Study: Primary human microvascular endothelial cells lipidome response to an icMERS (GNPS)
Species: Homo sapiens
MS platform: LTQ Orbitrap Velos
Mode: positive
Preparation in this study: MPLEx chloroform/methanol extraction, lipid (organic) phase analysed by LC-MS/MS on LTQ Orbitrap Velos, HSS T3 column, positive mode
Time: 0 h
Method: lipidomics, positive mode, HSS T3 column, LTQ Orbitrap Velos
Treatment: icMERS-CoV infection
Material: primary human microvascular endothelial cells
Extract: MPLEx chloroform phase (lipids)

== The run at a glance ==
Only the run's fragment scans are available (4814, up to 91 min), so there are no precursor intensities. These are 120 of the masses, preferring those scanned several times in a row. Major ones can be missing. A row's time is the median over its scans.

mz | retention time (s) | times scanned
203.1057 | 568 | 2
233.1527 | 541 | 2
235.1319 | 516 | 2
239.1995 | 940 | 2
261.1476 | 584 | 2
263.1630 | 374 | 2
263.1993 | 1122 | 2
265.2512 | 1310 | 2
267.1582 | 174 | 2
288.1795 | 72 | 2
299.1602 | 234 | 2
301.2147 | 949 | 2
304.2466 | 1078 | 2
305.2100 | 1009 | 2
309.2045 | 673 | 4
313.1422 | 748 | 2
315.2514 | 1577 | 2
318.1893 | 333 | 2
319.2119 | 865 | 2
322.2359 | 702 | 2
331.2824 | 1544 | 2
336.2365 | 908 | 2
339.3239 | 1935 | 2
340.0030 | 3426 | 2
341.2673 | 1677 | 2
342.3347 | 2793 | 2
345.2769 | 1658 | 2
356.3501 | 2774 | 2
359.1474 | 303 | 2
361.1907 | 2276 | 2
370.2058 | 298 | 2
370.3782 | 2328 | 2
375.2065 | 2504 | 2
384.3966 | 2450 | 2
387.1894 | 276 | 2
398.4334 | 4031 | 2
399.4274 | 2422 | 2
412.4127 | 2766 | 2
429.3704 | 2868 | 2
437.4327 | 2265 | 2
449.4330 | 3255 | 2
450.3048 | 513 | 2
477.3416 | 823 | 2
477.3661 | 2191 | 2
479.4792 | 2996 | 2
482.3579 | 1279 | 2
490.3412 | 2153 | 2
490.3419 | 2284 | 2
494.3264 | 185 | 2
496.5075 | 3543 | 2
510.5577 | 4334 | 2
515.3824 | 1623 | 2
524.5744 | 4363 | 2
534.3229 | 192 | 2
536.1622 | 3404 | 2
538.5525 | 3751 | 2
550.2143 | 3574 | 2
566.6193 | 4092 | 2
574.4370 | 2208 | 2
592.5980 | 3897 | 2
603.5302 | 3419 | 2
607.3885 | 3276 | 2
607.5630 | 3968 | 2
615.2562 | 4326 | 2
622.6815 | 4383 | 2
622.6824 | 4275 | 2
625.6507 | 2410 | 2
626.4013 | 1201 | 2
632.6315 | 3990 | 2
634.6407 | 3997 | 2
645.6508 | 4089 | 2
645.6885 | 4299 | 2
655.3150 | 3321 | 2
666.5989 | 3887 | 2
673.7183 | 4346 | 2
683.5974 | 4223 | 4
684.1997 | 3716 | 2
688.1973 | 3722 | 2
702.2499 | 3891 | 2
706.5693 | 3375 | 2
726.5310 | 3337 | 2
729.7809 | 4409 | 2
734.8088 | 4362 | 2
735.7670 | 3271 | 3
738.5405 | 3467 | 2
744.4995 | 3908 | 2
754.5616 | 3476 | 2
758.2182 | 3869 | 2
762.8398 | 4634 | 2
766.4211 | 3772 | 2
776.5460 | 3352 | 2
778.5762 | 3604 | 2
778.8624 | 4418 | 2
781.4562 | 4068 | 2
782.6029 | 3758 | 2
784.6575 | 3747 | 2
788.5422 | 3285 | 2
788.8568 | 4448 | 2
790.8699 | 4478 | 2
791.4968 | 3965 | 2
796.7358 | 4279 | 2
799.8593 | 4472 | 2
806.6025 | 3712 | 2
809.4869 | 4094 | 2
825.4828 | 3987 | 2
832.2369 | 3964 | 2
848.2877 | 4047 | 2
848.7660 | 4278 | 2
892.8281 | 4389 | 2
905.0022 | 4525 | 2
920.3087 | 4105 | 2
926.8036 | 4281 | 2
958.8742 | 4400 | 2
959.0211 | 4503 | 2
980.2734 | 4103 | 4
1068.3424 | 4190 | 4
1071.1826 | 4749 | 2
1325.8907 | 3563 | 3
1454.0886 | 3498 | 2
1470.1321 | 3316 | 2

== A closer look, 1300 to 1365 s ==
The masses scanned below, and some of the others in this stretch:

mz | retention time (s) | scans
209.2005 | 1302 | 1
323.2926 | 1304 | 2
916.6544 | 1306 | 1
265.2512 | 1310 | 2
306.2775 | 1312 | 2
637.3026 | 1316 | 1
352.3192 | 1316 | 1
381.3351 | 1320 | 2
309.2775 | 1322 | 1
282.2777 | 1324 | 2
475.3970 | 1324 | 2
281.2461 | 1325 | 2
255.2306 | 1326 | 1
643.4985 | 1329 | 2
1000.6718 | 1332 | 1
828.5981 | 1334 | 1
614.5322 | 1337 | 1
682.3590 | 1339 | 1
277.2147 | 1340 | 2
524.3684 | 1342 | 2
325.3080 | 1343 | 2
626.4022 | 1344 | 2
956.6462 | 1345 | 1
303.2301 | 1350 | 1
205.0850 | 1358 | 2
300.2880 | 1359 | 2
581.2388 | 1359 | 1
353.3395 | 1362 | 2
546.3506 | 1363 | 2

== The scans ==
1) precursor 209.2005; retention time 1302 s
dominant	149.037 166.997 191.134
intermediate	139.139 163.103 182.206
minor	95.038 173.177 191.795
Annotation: Composition C13H25N2+; not identified further. A better scan would help confirm this. Some main peaks are unassigned, so the spectrum may be mixed.

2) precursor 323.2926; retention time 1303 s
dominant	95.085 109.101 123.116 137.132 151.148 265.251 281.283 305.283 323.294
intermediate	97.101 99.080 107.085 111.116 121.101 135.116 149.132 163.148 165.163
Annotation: Ion formula probably C21H39O2+. A better scan would help confirm this. Estimated probability 0.90.
Fragment ions:
  95.085 C7H11+
  97.101 C7H13+
  99.080 C6H11O+
  107.085 C8H11+
  109.101 C8H13+
  111.116 C8H15+
  121.101 C9H13+
  123.116 C9H15+
  135.116 C10H15+
  137.132 C10H17+
  149.132 C11H17+
  151.148 C11H19+
  163.148 C12H19+
  165.163 C12H21+
  265.251 C18H33O+ loss of C3H6O
  281.283 C19H37O+ loss of C2H2O
  305.283 C21H37O+ loss of H2O
  323.294 C21H39O2+ precursor

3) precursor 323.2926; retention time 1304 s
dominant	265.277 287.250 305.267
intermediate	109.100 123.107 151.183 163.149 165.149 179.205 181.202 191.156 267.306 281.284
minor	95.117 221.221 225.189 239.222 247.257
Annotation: Ion formula probably C21H39O2+. A better scan would help confirm this. Some main peaks are unassigned, so the spectrum may be mixed.

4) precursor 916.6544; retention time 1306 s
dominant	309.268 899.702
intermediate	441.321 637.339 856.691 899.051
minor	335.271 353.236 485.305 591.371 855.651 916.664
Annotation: Ion formula probably C46H94NO16+. A better scan would help confirm this. Some main peaks are unassigned, so the spectrum may be mixed.

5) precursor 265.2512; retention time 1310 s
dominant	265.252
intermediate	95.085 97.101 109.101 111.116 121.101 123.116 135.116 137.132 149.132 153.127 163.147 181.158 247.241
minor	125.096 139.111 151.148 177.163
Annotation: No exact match. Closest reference: Lactobacillic acid, CCCCCCC1CC1CCCCCCCCCC(=O)O ([M+H-H2O]+ 279.2682), shifted by -14.0157 (-CH2). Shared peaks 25, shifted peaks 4. Ion formula C18H33O+. The scaffold is a hypothesis.
Fragment ions:
  95.085 C7H11+
  97.101 C7H13+
  109.101 C8H13+
  111.116 C8H15+
  121.101 C9H13+
  123.116 C9H15+
  125.096 C8H13O+
  135.116 C10H15+
  137.132 C10H17+
  139.111 C9H15O+
  149.132 C11H17+
  151.148 C11H19+
  153.127 C10H17O+
  163.147 C12H19+
  177.163 C13H21+ loss of C5H12O
  181.158 C12H21O+ loss of C6H12
  247.241 C18H31+ loss of H2O
  265.252 C18H33O+ precursor

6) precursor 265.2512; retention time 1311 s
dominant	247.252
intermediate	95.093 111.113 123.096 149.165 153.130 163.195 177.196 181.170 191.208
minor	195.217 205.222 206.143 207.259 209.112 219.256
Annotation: Ion formula probably C18H33O+. This ion alone may not settle the call. Some main peaks are unassigned, so the spectrum may be mixed.

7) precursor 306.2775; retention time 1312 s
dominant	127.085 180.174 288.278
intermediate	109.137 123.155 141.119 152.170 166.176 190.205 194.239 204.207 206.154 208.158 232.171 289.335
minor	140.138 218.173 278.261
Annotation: Ion formula probably C20H36NO+. Some main peaks are unassigned, so the spectrum may be mixed.

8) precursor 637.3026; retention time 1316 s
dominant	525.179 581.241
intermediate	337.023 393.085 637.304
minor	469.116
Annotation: Precursor loses C4H8 to 581.241. Ranked ion formulas (unconfirmed): C29H49O15+, score 0.78. Top candidate: [M+H]+ of C29H48O15. Assuming C29H49O15+: peaks explained: 581.241 C25H41O15+, 525.179 C21H33O15+, 469.116 C17H25O15+, 393.085 C11H21O15+. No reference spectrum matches.

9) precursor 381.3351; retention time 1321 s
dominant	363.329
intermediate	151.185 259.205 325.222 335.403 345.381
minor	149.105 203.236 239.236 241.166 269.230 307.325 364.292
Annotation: Composition C24H45O3+; not identified further. A better scan would help confirm this.

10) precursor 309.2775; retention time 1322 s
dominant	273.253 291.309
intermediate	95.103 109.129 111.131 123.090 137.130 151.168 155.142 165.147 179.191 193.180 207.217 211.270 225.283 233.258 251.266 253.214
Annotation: Ion formula probably C20H37O2+. Some main peaks are unassigned, so the spectrum may be mixed.

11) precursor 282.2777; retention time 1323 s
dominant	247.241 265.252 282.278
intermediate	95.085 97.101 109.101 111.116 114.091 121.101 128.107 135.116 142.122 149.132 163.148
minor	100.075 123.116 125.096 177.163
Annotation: Tentatively the lipid FA 18:1 amide (C18H35NO, [M+H]+). Estimated probability 0.61.
Fragment ions:
  95.085 C7H11+
  97.101 C7H13+
  100.075 C5H10NO+
  109.101 C8H13+
  111.116 C8H15+
  114.091 C6H12NO+
  121.101 C9H13+
  123.116 C9H15+
  125.096 C8H13O+
  128.107 C7H14NO+
  135.116 C10H15+
  142.122 C8H16NO+
  149.132 C11H17+
  247.241 C18H31+ loss of H2O + NH3
  265.252 C18H33O+ loss of NH3
  282.278 C18H36NO+ precursor

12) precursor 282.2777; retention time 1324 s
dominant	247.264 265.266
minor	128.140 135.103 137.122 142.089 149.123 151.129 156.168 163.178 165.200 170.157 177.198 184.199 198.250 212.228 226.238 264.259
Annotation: Composition C18H36NO+; not identified further. A better scan would help confirm this. Some main peaks are unassigned, so the spectrum may be mixed.

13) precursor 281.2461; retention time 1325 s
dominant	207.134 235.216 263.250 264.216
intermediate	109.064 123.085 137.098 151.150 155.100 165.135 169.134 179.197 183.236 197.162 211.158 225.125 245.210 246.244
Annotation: Composition C18H33O2+; not identified further. A better scan would help confirm this. Some main peaks are unassigned, so the spectrum may be mixed.

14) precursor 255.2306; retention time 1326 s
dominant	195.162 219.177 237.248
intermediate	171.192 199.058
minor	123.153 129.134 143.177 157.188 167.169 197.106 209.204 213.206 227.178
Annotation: Ion formula probably C16H31O2+. A better scan would help confirm this. Some main peaks are unassigned, so the spectrum may be mixed.

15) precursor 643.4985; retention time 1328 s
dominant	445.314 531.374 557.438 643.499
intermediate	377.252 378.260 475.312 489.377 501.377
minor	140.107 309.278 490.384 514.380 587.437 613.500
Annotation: Ranked ion formulas (unconfirmed): C34H67N4O7+, score 0.09. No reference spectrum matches.

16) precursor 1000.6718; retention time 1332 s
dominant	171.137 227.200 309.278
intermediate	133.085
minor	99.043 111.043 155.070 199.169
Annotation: Low-mass fragments fit 171.137 C10H19O2+, 133.085 C6H13O3+. No formula scored well. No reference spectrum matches.

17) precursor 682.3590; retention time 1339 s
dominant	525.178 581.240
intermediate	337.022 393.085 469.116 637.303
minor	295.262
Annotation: Precursor loses C2H7N to 637.303. Ranked ion formulas (unconfirmed): C29H57NNaO15+, score 0.17. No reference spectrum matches.

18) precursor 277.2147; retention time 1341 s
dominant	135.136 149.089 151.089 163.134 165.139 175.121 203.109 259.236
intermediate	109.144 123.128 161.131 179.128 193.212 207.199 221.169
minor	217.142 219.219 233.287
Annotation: Composition C18H29O2+; not identified further. A better scan would help confirm this. Some main peaks are unassigned, so the spectrum may be mixed.

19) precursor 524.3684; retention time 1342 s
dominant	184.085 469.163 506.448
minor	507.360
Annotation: Composition C26H55NO7P+; not identified further. A better scan would help confirm this. Some main peaks are unassigned, so the spectrum may be mixed.

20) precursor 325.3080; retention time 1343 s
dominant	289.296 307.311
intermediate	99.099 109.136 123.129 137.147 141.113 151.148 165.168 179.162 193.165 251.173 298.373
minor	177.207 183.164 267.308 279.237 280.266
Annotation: Composition C21H41O2+; not identified further. A better scan would help confirm this. Some main peaks are unassigned, so the spectrum may be mixed.

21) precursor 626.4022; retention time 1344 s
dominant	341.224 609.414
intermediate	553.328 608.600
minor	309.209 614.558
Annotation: Composition C37H56NO7+; not identified further. A better scan would help confirm this. Some main peaks are unassigned, so the spectrum may be mixed.

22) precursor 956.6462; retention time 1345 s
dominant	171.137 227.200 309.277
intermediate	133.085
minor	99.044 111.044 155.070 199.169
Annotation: Low-mass fragments fit 171.137 C10H19O2+, 133.085 C6H13O3+. No formula scored well. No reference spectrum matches.

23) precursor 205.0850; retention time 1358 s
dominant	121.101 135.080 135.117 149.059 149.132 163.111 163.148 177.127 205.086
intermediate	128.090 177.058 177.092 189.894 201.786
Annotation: Composition C12H13O3+; not identified further. A better scan would help confirm this.

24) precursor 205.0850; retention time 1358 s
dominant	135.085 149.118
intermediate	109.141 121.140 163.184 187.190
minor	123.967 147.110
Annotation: Composition C12H13O3+; not identified further. A better scan would help confirm this. Some main peaks are unassigned, so the spectrum may be mixed.

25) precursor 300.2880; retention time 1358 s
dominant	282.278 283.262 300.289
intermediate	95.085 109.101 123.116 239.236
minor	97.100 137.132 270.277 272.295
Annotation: [M+H]+ of C18H37NO2; a weak lead is Palmitoylethanolamide, CCCCCCCCCCCCCCCC(=O)NCCO or something close to it. Estimated probability 0.52. Class: Organonitrogen compounds.
Fragment ions:
  95.085 C7H11+
  97.100 C7H13+
  109.101 C8H13+
  123.116 C9H15+
  239.236 C16H31O+ loss of C2H7NO
  282.278 C18H36NO+ loss of H2O
  283.262 C18H35O2+ loss of NH3
  300.289 C18H38NO2+ precursor

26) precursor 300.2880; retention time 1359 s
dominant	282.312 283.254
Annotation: Composition C18H38NO2+; not identified further. Some main peaks are unassigned, so the spectrum may be mixed.

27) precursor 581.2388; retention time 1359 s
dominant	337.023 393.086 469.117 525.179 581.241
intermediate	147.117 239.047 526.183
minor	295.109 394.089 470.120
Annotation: Low-mass fragments fit 147.117 C11H15+. Ranked ion formulas (unconfirmed): C23H42NaO15+, score 0.42. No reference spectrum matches.

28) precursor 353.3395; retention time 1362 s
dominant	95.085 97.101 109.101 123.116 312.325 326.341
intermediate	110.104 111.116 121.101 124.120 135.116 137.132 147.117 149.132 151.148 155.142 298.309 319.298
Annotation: Ion formula probably C23H45O2+. Estimated probability 0.81.
Fragment ions:
  95.085 C7H11+
  97.101 C7H13+
  109.101 C8H13+
  111.116 C8H15+
  121.101 C9H13+
  123.116 C9H15+
  135.116 C10H15+
  137.132 C10H17+
  147.117 C11H15+
  149.132 C11H17+
  151.148 C11H19+
  155.142 C10H19O+
  319.298 C22H39O+

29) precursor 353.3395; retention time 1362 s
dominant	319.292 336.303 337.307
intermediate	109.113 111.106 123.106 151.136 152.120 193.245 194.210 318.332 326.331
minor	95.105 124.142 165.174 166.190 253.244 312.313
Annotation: Ion formula probably C23H45O2+. A better scan would help confirm this. Some main peaks are unassigned, so the spectrum may be mixed.

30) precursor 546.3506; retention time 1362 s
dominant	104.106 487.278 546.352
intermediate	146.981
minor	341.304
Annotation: Likely the lipid LPC 18:0 (C26H54NO7P, [M+Na]+). Estimated probability 0.70.
Fragment ions:
  104.106 C5H14NO+
  146.981 C2H5NaO4P+
  487.278 C23H45NaO7P+ loss of C3H9N
  546.352 C26H54NNaO7P+ precursor

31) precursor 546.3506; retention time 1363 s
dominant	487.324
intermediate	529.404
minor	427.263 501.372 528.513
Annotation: Composition C26H54NNaO7P+; not identified further. A better scan would help confirm this. Some main peaks are unassigned, so the spectrum may be mixed.

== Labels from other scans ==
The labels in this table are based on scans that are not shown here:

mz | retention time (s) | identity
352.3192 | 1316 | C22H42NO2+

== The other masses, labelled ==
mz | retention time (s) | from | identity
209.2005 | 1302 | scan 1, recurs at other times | probably C13H25N2+ (the spectrum may be mixed) (perhaps background, or a peak's tail)
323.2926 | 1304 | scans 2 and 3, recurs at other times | tentatively C21H39O2+ (perhaps background, or a peak's tail)
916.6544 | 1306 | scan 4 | tentatively C46H94NO16+ (the spectrum may be mixed)
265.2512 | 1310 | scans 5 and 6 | C18H33O+
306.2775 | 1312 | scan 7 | tentatively C20H36NO+ (the spectrum may be mixed)
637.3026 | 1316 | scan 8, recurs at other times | unknown (perhaps background, or a peak's tail)
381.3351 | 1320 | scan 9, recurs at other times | probably C24H45O3+ (perhaps background, or a peak's tail)
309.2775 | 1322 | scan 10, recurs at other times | tentatively C20H37O2+ (the spectrum may be mixed) (perhaps background, or a peak's tail)
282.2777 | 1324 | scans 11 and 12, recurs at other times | tentatively FA 18:1 amide, C18H35NO [M+H]+, usually a lab contaminant (perhaps background, or a peak's tail)
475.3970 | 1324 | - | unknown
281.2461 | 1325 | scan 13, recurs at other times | probably C18H33O2+ (the spectrum may be mixed) (perhaps background, or a peak's tail)
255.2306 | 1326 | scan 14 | tentatively C16H31O2+ (the spectrum may be mixed)
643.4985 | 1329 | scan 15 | unknown
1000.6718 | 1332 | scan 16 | unknown
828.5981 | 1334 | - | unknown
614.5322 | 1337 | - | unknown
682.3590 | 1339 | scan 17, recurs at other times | unknown (perhaps background, or a peak's tail)
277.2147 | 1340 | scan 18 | probably C18H29O2+ (the spectrum may be mixed)
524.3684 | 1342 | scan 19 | probably C26H55NO7P+ (the spectrum may be mixed)
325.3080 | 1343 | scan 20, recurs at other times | probably C21H41O2+ (the spectrum may be mixed) (perhaps background, or a peak's tail)
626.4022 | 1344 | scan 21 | probably C37H56NO7+ (the spectrum may be mixed)
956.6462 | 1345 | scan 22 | unknown
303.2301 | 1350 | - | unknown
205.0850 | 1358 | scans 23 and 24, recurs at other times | probably C12H13O3+ (perhaps background, or a peak's tail)
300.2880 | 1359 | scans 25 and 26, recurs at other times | tentatively Palmitoylethanolamide or an isomer, C18H37NO2 [M+H]+ (perhaps background, or a peak's tail)
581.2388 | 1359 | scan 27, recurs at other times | unknown (perhaps background, or a peak's tail)
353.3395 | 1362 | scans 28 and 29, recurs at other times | tentatively C23H45O2+ (perhaps background, or a peak's tail)
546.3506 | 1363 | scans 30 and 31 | likely LPC 18:0, C26H54NO7P [M+Na]+